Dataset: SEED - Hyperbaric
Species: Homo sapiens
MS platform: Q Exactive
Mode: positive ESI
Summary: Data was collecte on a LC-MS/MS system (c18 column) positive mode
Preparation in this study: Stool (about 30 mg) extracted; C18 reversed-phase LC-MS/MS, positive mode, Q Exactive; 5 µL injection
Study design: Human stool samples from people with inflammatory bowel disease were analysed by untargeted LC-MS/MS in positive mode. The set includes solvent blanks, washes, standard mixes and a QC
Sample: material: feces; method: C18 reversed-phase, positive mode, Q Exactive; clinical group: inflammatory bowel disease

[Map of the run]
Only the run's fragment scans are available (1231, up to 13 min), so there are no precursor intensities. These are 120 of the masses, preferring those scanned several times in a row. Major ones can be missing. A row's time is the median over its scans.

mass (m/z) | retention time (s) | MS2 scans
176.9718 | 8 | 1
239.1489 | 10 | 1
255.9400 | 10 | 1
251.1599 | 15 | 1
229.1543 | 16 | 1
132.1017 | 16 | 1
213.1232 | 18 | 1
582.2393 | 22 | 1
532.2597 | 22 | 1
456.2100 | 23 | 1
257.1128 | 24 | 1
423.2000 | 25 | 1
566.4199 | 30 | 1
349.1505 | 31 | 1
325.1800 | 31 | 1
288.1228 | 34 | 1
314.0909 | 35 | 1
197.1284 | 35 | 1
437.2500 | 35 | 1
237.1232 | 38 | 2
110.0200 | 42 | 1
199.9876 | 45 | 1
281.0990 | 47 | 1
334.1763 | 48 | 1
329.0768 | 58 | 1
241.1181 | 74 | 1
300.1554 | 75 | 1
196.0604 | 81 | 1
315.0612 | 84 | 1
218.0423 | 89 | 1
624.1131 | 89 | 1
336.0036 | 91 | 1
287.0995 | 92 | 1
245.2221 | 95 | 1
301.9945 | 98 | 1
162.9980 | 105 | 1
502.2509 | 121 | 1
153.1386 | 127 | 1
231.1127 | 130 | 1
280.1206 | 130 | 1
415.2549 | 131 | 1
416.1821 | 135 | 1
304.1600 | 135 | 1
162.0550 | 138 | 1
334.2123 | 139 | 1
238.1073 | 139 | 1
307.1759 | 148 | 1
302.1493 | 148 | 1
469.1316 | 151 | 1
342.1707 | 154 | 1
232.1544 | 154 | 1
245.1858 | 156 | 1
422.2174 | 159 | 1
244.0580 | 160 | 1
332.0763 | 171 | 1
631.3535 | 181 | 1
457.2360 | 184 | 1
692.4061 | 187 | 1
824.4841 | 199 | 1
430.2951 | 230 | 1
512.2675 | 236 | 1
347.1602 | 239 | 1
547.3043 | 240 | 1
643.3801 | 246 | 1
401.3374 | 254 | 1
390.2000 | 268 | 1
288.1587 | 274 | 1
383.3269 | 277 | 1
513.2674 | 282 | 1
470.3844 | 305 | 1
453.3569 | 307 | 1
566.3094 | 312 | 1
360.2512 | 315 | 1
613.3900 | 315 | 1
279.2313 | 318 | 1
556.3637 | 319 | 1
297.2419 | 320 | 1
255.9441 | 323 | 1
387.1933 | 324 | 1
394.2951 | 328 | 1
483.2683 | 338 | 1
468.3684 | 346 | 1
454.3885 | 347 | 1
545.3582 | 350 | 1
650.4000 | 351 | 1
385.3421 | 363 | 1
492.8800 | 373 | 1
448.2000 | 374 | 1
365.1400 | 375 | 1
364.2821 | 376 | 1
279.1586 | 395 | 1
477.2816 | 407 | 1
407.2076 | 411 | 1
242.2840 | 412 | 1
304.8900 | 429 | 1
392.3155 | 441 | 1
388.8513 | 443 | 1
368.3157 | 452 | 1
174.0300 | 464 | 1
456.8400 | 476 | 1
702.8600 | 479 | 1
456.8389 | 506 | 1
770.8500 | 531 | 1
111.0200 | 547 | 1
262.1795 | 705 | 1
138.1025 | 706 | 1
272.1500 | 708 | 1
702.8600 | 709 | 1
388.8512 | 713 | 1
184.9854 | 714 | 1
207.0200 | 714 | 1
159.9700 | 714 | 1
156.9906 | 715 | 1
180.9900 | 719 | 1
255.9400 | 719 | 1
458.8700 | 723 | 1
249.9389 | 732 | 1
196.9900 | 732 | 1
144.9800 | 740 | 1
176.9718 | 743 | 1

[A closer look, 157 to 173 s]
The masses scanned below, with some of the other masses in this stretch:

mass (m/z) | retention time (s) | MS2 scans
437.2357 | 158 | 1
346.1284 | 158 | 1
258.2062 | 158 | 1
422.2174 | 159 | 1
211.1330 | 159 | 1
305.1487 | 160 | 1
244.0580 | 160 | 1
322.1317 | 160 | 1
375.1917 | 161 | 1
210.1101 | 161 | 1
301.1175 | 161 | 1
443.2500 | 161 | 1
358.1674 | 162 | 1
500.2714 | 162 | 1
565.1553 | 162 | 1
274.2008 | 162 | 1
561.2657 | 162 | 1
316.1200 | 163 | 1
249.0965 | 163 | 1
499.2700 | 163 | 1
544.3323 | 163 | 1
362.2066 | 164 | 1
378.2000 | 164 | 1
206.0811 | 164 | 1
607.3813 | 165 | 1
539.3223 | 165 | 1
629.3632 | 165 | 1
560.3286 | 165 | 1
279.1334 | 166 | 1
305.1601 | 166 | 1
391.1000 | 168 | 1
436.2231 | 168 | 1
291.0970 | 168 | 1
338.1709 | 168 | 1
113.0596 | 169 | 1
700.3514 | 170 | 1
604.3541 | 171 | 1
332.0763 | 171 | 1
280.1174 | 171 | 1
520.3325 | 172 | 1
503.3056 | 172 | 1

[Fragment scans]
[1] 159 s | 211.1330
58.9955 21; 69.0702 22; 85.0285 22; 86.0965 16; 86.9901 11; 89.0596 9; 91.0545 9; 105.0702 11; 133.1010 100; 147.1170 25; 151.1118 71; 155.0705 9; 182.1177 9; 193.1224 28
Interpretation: Mass differences fit H2O to 193.1224, C2H4O2 to 151.1118, CH2O2 + H2O to 147.1170. Fragments with one fitting formula: 155.0705 C8H11O3+, 151.1118 C10H15O+, 147.1170 C11H15+, 133.1010 C10H13+, 105.0702 C8H9+, 91.0545 C7H7+, 89.0596 C4H9O2+, 86.0965 C5H12N+, 85.0285 C4H5O2+, 69.0702 C5H9+. Commonly read as 86.0965 (leucine or isoleucine immonium), though other structures fit.

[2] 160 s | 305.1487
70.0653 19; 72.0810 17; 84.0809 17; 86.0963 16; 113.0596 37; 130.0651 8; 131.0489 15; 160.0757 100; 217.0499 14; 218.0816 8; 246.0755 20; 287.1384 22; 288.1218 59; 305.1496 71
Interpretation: Mass differences fit NH3 to 288.1218, H2O to 287.1384, C3H9N to 246.0755. Fragments with one fitting formula: 130.0651 C9H8N+, 113.0596 C6H9O2+, 86.0963 C5H12N+, 84.0809 C5H10N+, 72.0810 C4H10N+, 70.0653 C4H8N+. Commonly read as 86.0963 (leucine or isoleucine immonium), 84.0809 (lysine or pipecolate immonium), 70.0653 (proline immonium), though other structures fit.

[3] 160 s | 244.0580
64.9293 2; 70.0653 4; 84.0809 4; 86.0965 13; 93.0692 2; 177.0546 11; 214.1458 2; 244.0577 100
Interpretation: Fragments with one fitting formula: 86.0965 C5H12N+, 84.0809 C5H10N+, 70.0653 C4H8N+. Commonly read as 86.0965 (leucine or isoleucine immonium), 84.0809 (lysine or pipecolate immonium), 70.0653 (proline immonium), though other structures fit. Ranked ion formulas (unconfirmed): C6H15NO7P+, score 0.50.

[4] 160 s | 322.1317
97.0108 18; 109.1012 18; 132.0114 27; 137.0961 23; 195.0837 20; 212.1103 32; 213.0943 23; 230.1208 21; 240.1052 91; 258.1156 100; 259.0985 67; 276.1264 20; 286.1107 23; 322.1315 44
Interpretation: C13H24NO6S+; most likely C13H23NO6S as [M+H]+. No structure assigned. Confidence 0.99. Likely class: Carboxylic acids and derivatives.
Annotated peaks: 97.0108 C5H5S+; 109.1012 C8H13+; 132.0114 C4H6NO2S+; 137.0961 C9H13O+; 195.0837 C11H15OS+; 212.1103 C11H18NOS+; 213.0943 C11H17O2S+; 230.1208 C11H20NO2S+; 240.1052 C12H18NO2S+; 258.1156 C12H20NO3S+; 276.1264 C12H22NO4S+; 286.1107 C13H20NO4S+; 322.1315 precursor

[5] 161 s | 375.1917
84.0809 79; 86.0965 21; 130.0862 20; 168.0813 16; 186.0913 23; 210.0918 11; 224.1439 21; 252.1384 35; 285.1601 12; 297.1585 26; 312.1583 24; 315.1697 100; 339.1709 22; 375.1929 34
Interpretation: C20H27N2O5+; most likely C20H26N2O5 as [M+H]+. No structure assigned. Confidence 0.89.
Annotated peaks: 84.0809 C5H10N+; 86.0965 C5H12N+; 130.0862 C6H12NO2+; 168.0813 C12H10N+; 186.0913 C12H12NO+; 210.0918 C14H12NO+; 224.1439 C16H18N+; 252.1384 C17H18NO+; 285.1601 C17H21N2O2+; 312.1583 C19H22NO3+; 315.1697 C18H23N2O3+; 339.1709 C20H23N2O3+; 375.1929 precursor

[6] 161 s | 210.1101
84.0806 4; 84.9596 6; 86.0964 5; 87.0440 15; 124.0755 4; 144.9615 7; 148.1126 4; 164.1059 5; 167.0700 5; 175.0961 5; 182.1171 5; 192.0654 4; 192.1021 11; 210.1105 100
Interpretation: Composition C9H17NNaO3+; not identified further. Another ion of the same compound would help confirm this.

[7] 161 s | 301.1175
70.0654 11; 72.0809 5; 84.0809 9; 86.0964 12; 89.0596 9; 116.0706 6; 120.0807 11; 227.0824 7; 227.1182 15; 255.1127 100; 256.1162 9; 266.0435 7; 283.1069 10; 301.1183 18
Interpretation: Tentative composition C16H17N2O4+. Confidence 0.59.
Annotated peaks: 70.0654 C4H8N+; 72.0809 C4H10N+; 84.0809 C5H10N+; 116.0706 C5H10NO2+; 120.0807 C8H10N+; 227.0824 C13H11N2O2+; 227.1182 C14H15N2O+; 255.1127 C15H15N2O2+; 283.1069 C16H15N2O3+; 301.1183 precursor

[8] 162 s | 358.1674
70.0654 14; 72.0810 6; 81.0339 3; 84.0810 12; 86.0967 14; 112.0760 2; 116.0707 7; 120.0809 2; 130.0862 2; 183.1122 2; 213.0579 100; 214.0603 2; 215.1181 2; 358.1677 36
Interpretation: Fragments with one fitting formula: 116.0707 C5H10NO2+, 86.0967 C5H12N+, 84.0810 C5H10N+, 72.0810 C4H10N+, 70.0654 C4H8N+. Ranked ion formulas (unconfirmed): C17H28NO5S+, score 0.23; C19H25N3O2P+, score 0.10.

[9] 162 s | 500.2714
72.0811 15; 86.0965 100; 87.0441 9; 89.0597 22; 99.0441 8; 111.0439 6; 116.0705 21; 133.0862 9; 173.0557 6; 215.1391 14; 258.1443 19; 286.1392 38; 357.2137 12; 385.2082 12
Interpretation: C22H38N5O8+; most likely C22H37N5O8 as [M+H]+. No structure assigned. Confidence 0.96. Likely class: Polypeptides.
Annotated peaks: 72.0811 C4H10N+; 86.0965 C5H12N+; 87.0441 C4H7O2+; 89.0597 C4H9O2+; 99.0441 C5H7O2+; 111.0439 C6H7O2+; 116.0705 C5H10NO2+; 133.0862 C6H13O3+; 173.0557 C6H9N2O4+; 215.1391 C10H19N2O3+; 258.1443 C11H20N3O4+; 286.1392 C12H20N3O5+; 357.2137 C16H29N4O5+; 385.2082 C17H29N4O6+
Chance of each structure for C22H37N5O8 [M+H]+: CCC(C)C(NC(=O)CNC(=O)C(N)CC(=O)O)C(=O)NC(C(=O)N1CCCC1C(=O)O)C(C)C (in silico), p=0.12; other, p=0.88

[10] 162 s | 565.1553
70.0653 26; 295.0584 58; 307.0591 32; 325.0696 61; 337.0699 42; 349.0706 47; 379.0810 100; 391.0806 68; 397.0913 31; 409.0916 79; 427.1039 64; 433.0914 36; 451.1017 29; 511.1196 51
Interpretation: Fragments with one fitting formula: 70.0653 C4H8N+. Commonly read as 70.0653 (proline immonium), though other structures fit. Ranked ion formulas (unconfirmed): C27H25N4O10+, score 0.10.

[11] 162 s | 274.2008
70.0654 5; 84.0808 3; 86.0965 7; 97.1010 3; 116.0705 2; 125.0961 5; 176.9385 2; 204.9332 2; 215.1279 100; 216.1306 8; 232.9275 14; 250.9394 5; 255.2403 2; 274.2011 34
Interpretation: C14H28NO4+; most likely C14H28NO4 as [M]+. No structure assigned. Confidence 0.93. Likely class: Organonitrogen compounds.
Annotated peaks: 70.0654 C4H8N+; 86.0965 C5H12N+; 125.0961 C8H13O+; 215.1279 C11H19O4+; 274.2011 precursor
Chance of each structure for C14H28NO4 [M]+: 2-(8-carboxyoctanoyloxy)ethyl-trimethylazanium, C[N+](C)(C)CCOC(=O)CCCCCCCC(=O)O (in silico), p=0.21; other, p=0.79

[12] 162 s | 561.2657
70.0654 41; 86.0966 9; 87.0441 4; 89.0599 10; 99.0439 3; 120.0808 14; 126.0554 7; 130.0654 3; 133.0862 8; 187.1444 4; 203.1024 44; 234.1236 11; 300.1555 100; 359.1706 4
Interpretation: C26H37N6O8+; most likely C26H36N6O8 as [M+H]+. No structure assigned. Confidence 0.98. Likely class: Polypeptides.
Annotated peaks: 70.0654 C4H8N+; 86.0966 C5H12N+; 89.0599 C4H9O2+; 120.0808 C8H10N+; 126.0554 C6H8NO2+; 133.0862 C6H13O3+; 203.1024 C8H15N2O4+; 234.1236 C12H16N3O2+; 300.1555 C13H22N3O5+
Chance of each structure for C26H36N6O8 [M+H]+: NC(=O)CC(N)C(=O)NC(Cc1ccccc1)C(=O)N1CCCC1C(=O)N1CCCC1C(=O)NC(CO)C(=O)O (in silico), p=0.22; other, p=0.78

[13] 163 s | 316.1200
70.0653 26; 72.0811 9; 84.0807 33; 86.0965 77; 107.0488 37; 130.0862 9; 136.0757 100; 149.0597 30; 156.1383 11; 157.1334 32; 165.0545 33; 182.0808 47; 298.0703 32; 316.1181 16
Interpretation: Fragments with one fitting formula: 156.1383 C9H18NO+, 136.0757 C8H10NO+, 130.0862 C6H12NO2+, 86.0965 C5H12N+, 84.0807 C5H10N+, 72.0811 C4H10N+, 70.0653 C4H8N+. Commonly read as 136.0757 (tyrosine immonium), 86.0965 (leucine or isoleucine immonium), 84.0807 (lysine or pipecolate immonium), though other structures fit. Ranked ion formulas (unconfirmed): C14H22NO5S+, score 0.12.

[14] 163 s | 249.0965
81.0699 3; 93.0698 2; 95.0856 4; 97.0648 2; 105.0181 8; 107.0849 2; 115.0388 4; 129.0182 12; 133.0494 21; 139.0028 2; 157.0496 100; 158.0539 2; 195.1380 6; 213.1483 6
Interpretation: C10H17O7+; most likely C10H16O7 as [M+H]+. No structure assigned. Confidence 0.96. Likely class: Carboxylic acids and derivatives.
Annotated peaks: 95.0856 C7H11+; 105.0181 C3H5O4+; 129.0182 C5H5O4+; 133.0494 C5H9O4+; 157.0496 C7H9O4+
Chance of each structure for C10H16O7 [M+H]+: 5-ethoxy-3-ethoxycarbonyl-3-hydroxy-5-oxopentanoic acid, CCOC(=O)CC(O)(CC(=O)O)C(=O)OCC, p=0.18; CCOC(=O)CC(O)(CC(=O)OCC)C(=O)O, p=0.16; other, p=0.66

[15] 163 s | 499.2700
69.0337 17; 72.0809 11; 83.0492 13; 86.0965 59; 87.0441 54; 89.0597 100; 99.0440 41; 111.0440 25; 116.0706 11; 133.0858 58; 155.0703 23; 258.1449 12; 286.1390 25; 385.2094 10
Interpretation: Fragments with one fitting formula: 155.0703 C8H11O3+, 133.0858 C6H13O3+, 116.0706 C5H10NO2+, 111.0440 C6H7O2+, 99.0440 C5H7O2+, 89.0597 C4H9O2+, 87.0441 C4H7O2+, 86.0965 C5H12N+, 83.0492 C5H7O+, 72.0809 C4H10N+, 69.0337 C4H5O+. Commonly read as 133.0858 (polyethylene glycol unit), 89.0597 (polyethylene glycol unit), 86.0965 (leucine or isoleucine immonium), though other structures fit.

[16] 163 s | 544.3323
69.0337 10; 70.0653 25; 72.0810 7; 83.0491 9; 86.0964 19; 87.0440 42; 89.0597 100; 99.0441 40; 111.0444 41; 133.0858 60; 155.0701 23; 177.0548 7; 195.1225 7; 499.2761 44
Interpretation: Tentative composition C24H50NO12+. Confidence 0.75.
Annotated peaks: 69.0337 C4H5O+; 83.0491 C5H7O+; 87.0440 C4H7O2+; 89.0597 C4H9O2+; 99.0441 C5H7O2+; 111.0444 C6H7O2+; 133.0858 C6H13O3+; 155.0701 C8H11O3+; 177.0548 C10H9O3+; 195.1225 C8H19O5+; 499.2761 C22H43O12+

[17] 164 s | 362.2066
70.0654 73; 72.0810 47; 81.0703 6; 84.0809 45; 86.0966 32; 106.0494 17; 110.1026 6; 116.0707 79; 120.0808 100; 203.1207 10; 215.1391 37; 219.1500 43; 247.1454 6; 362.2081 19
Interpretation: Tentatively Val-Phe-Pro, CC(C)C(N)C(=O)NC(Cc1ccccc1)C(=O)N1CCCC1C(=O)O or a related isomer (C19H27N3O4, [M+H]+). Confidence 0.54.
Annotated peaks: 70.0654 C4H8N+; 72.0810 C4H10N+; 81.0703 C6H9+; 84.0809 C5H10N+; 86.0966 C5H12N+; 106.0494 C3H8NO3+; 116.0707 C5H10NO2+; 120.0808 C8H10N+; 215.1391 C10H19N2O3+; 219.1500 C13H19N2O+; 362.2081 precursor

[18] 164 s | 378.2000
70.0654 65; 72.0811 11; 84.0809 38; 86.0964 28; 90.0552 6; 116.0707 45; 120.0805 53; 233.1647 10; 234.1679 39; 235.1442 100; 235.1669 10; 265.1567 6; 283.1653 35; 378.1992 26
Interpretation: Tentative composition C19H28N3O5+. Confidence 0.67. Likely class: Carboxylic acids and derivatives.
Annotated peaks: 70.0654 C4H8N+; 72.0811 C4H10N+; 84.0809 C5H10N+; 86.0964 C5H12N+; 90.0552 C3H8NO2+; 116.0707 C5H10NO2+; 120.0805 C8H10N+; 233.1647 C14H21N2O+; 235.1442 C13H19N2O2+; 283.1653 C14H23N2O4+; 378.1992 precursor

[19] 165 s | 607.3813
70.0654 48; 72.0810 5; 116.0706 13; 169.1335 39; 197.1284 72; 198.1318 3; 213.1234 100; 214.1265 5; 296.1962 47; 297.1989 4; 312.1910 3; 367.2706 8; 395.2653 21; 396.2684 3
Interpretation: Tentatively CC(C)C(NC(=O)C1CCCN1)C(=O)NC(C(=O)NC(C(=O)N1CCCC1C(=O)N1CCCC1C(=O)O)C(C)C)C(C)C or a related isomer (C30H50N6O7, [M+H]+). Confidence 0.62. Likely class: Polypeptides.
Annotated peaks: 70.0654 C4H8N+; 72.0810 C4H10N+; 116.0706 C5H10NO2+; 169.1335 C9H17N2O+; 197.1284 C10H17N2O2+; 213.1234 C10H17N2O3+; 296.1962 C15H26N3O3+; 395.2653 C20H35N4O4+

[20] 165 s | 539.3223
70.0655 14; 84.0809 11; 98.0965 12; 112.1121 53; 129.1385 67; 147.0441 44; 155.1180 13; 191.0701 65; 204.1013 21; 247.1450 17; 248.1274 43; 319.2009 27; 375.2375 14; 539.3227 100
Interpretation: C30H43N4O5+; most likely C30H42N4O5 as [M+H]+. No structure assigned. Confidence 0.96.
Annotated peaks: 70.0655 C4H8N+; 84.0809 C5H10N+; 98.0965 C6H12N+; 112.1121 C7H14N+; 129.1385 C7H17N2+; 147.0441 C9H7O2+; 155.1180 C8H15N2O+; 191.0701 C11H11O3+; 204.1013 C12H14NO2+; 247.1450 C14H19N2O2+; 248.1274 C14H18NO3+; 319.2009 C18H27N2O3+; 375.2375 C20H31N4O3+; 539.3227 precursor
Chance of each structure for C30H42N4O5 [M+H]+: COc1ccc(C=CC(=O)N2CCCCNCCCNC(c3ccc(O)cc3)CC(=O)NCCC2)cc1OC (in silico), p=0.13; other, p=0.87

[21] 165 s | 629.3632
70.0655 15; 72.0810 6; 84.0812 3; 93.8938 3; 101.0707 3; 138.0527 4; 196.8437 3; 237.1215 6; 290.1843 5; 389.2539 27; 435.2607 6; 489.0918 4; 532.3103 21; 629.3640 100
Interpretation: Comes out with scan 19, and together they fit one molecule, C30H50N6O7, as [M+H]+ there and [M+Na]+ here. The ion is then C30H50N6NaO7+.
Annotated peaks: 70.0655 C4H8N+; 72.0810 C4H10N+; 84.0812 C5H10N+; 101.0707 C4H9N2O+; 138.0527 C5H9NNaO2+; 237.1215 C10H18N2NaO3+; 290.1843 C14H25N3NaO2+; 532.3103 C25H43N5NaO6+; 629.3640 precursor
Chance of each structure for C30H50N6O7 [M+Na]+: CC(C)C(NC(=O)C1CCCN1)C(=O)NC(C(=O)NC(C(=O)N1CCCC1C(=O)N1CCCC1C(=O)O)C(C)C)C(C)C, p=0.39; other, p=0.61

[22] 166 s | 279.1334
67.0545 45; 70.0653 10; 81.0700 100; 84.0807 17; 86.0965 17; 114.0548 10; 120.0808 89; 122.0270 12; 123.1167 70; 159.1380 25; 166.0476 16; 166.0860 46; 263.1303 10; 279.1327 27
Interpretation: Tentative composition C14H19N2O4+. Another ion of the same compound would help confirm this. Confidence 0.64.
Annotated peaks: 67.0545 C5H7+; 70.0653 C4H8N+; 81.0700 C6H9+; 84.0807 C5H10N+; 86.0965 C5H12N+; 114.0548 C5H8NO2+; 120.0808 C8H10N+; 123.1167 C9H15+; 166.0860 C9H12NO2+; 279.1327 precursor

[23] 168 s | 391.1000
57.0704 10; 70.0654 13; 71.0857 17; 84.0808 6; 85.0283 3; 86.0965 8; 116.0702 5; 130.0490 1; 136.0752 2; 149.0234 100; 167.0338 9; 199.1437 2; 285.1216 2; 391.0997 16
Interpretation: Fragments with one fitting formula: 116.0702 C5H10NO2+, 86.0965 C5H12N+, 84.0808 C5H10N+, 71.0857 C5H11+, 70.0654 C4H8N+, 57.0704 C4H9+. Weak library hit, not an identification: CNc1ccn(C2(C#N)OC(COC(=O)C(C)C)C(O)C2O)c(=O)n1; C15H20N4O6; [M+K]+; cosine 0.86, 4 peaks.

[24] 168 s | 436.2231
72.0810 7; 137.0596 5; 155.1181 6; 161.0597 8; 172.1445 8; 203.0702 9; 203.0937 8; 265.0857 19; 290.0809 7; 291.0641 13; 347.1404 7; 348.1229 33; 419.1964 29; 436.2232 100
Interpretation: C25H30N3O4+; most likely C25H29N3O4 as [M+H]+. No structure assigned. Confidence 0.94.
Annotated peaks: 72.0810 C4H10N+; 137.0596 C8H9O2+; 155.1181 C8H15N2O+; 161.0597 C10H9O2+; 172.1445 C8H18N3O+; 203.0702 C12H11O3+; 203.0937 C12H13NO2+•; 265.0857 C17H13O3+; 290.0809 C18H12NO3+; 347.1404 C21H19N2O3+; 348.1229 C21H18NO4+; 419.1964 C25H27N2O4+; 436.2232 precursor
Chance of each structure for C25H29N3O4 [M+H]+: Cadabicine, O=C1C=Cc2ccc(O)c(c2)Oc2ccc(cc2)C=CC(=O)NCCCNCCCCN1, p=0.28; O=C1C=Cc2ccc(cc2)Oc2cc(ccc2O)C=CC(=O)NCCCNCCCCN1 (in silico), p=0.08; other, p=0.64

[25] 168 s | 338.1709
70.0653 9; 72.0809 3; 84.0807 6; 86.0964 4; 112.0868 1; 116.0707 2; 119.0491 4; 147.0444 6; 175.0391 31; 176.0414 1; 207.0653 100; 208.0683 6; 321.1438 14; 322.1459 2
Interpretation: Composition C16H24N3O5+; not identified further. Confidence 0.98.
Annotated peaks: 70.0653 C4H8N+; 84.0807 C5H10N+; 86.0964 C5H12N+; 147.0444 C9H7O2+; 175.0391 C10H7O3+; 207.0653 C11H11O4+; 321.1438 C16H21N2O5+

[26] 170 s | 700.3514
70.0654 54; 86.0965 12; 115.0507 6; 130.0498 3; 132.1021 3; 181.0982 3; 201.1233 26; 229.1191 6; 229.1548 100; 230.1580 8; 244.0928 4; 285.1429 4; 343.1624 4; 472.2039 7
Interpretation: C30H50N7O12+; most likely C30H49N7O12 as [M+H]+. No structure assigned. Confidence 0.96. Likely class: Polypeptides.
Annotated peaks: 70.0654 C4H8N+; 86.0965 C5H12N+; 115.0507 C4H7N2O2+; 201.1233 C9H17N2O3+; 229.1548 C11H21N2O3+; 244.0928 C9H14N3O5+; 472.2039 C19H30N5O9+

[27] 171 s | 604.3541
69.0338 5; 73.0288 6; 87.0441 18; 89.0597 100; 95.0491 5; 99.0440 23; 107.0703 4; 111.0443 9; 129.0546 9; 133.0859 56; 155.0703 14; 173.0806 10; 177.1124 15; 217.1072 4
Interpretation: C26H54NO14+; most likely C26H50O14 as [M+NH4]+. No structure assigned. Confidence 0.95.
Annotated peaks: 69.0338 C4H5O+; 73.0288 C3H5O2+; 87.0441 C4H7O2+; 89.0597 C4H9O2+; 95.0491 C6H7O+; 99.0440 C5H7O2+; 111.0443 C6H7O2+; 129.0546 C6H9O3+; 133.0859 C6H13O3+; 155.0703 C8H11O3+; 173.0806 C8H13O4+; 177.1124 C8H17O4+

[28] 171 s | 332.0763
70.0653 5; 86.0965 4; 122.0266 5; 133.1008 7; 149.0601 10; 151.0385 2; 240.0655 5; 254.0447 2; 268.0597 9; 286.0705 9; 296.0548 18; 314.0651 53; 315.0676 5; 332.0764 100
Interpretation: Composition C16H14NO7+; not identified further. Confidence 1.00.
Annotated peaks: 70.0653 C4H8N+; 149.0601 C9H9O2+; 151.0385 C8H7O3+; 240.0655 C14H10NO3+; 254.0447 C14H8NO4+; 268.0597 C15H10NO4+; 286.0705 C15H12NO5+; 296.0548 C16H10NO5+; 314.0651 C16H12NO6+; 332.0764 precursor

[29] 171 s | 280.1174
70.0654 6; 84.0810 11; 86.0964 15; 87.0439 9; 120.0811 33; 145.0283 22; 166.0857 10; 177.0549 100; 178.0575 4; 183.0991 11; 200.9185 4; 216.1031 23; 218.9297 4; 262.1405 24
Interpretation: Tentative composition C14H18NO5+. Confidence 0.54.
Annotated peaks: 70.0654 C4H8N+; 84.0810 C5H10N+; 86.0964 C5H12N+; 87.0439 C4H7O2+; 120.0811 C8H10N+; 145.0283 C9H5O2+; 166.0857 C9H12NO2+; 177.0549 C10H9O3+

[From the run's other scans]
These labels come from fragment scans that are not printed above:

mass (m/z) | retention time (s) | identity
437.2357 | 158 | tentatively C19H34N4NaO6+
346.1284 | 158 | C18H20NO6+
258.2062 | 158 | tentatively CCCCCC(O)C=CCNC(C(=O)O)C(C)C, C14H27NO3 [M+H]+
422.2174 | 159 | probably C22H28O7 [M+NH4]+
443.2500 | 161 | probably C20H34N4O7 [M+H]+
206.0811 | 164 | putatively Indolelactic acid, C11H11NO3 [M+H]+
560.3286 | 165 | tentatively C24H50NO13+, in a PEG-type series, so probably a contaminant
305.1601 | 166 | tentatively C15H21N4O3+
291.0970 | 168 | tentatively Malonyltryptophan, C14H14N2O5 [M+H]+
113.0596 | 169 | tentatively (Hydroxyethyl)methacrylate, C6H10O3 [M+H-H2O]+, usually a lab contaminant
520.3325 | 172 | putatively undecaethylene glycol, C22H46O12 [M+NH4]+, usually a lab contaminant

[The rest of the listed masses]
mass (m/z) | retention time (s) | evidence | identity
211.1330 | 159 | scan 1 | unlabelled
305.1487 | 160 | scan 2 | unlabelled
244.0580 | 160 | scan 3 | unlabelled
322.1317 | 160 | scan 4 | probably C13H23NO6S [M+H]+
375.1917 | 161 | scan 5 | probably C20H26N2O5 [M+H]+
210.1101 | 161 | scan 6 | probably C9H17NNaO3+
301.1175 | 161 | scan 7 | tentatively C16H17N2O4+
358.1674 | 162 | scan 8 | unlabelled
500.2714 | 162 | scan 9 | probably C22H37N5O8 [M+H]+
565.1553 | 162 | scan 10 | unlabelled
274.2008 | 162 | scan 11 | probably C14H28NO4 [M]+
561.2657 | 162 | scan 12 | probably C26H36N6O8 [M+H]+
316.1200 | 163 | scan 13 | unlabelled
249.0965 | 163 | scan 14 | probably C10H16O7 [M+H]+
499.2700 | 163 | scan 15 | unlabelled
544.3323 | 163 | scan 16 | tentatively C24H50NO12+
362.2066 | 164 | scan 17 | tentatively Val-Phe-Pro or an isomer, C19H27N3O4 [M+H]+
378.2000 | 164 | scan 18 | tentatively C19H28N3O5+
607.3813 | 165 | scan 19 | tentatively CC(C)C(NC(=O)C1CCCN1)C(=O)NC(C(=O)NC(C(=O)N1CCCC1C(=O)N1CCCC1C(=O)O)C(C)C)C(C)C or an isomer, C30H50N6O7 [M+H]+
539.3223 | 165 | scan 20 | probably C30H42N4O5 [M+H]+
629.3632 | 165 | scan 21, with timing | probably [M+Na]+ of the molecule that gives 607.3813 (C30H50N6O7)
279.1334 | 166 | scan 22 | tentatively C14H19N2O4+
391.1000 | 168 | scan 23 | unlabelled
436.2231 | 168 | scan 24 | probably C25H29N3O4 [M+H]+
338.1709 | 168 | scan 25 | C16H24N3O5+
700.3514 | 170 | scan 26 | probably C30H49N7O12 [M+H]+
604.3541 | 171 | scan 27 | probably C26H50O14 [M+NH4]+, in a PEG-type series, so probably a contaminant
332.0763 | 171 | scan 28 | C16H14NO7+
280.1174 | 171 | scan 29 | tentatively C14H18NO5+
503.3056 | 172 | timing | probably [M+H]+ of the molecule that gives 520.3325 (putatively undecaethylene glycol), usually a lab contaminant

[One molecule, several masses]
- At 165 s, 2 masses probably come from one molecule, tentatively CC(C)C(NC(=O)C1CCCN1)C(=O)NC(C(=O)NC(C(=O)N1CCCC1C(=O)N1CCCC1C(=O)O)C(C)C)C(C)C or an isomer (C30H50N6O7): 607.3813 [M+H]+ and 629.3632 [M+Na]+.
- At 172 s, 2 masses probably come from one molecule, putatively undecaethylene glycol (C22H46O12), usually a lab contaminant: 520.3325 [M+NH4]+ and 503.3056 [M+H]+.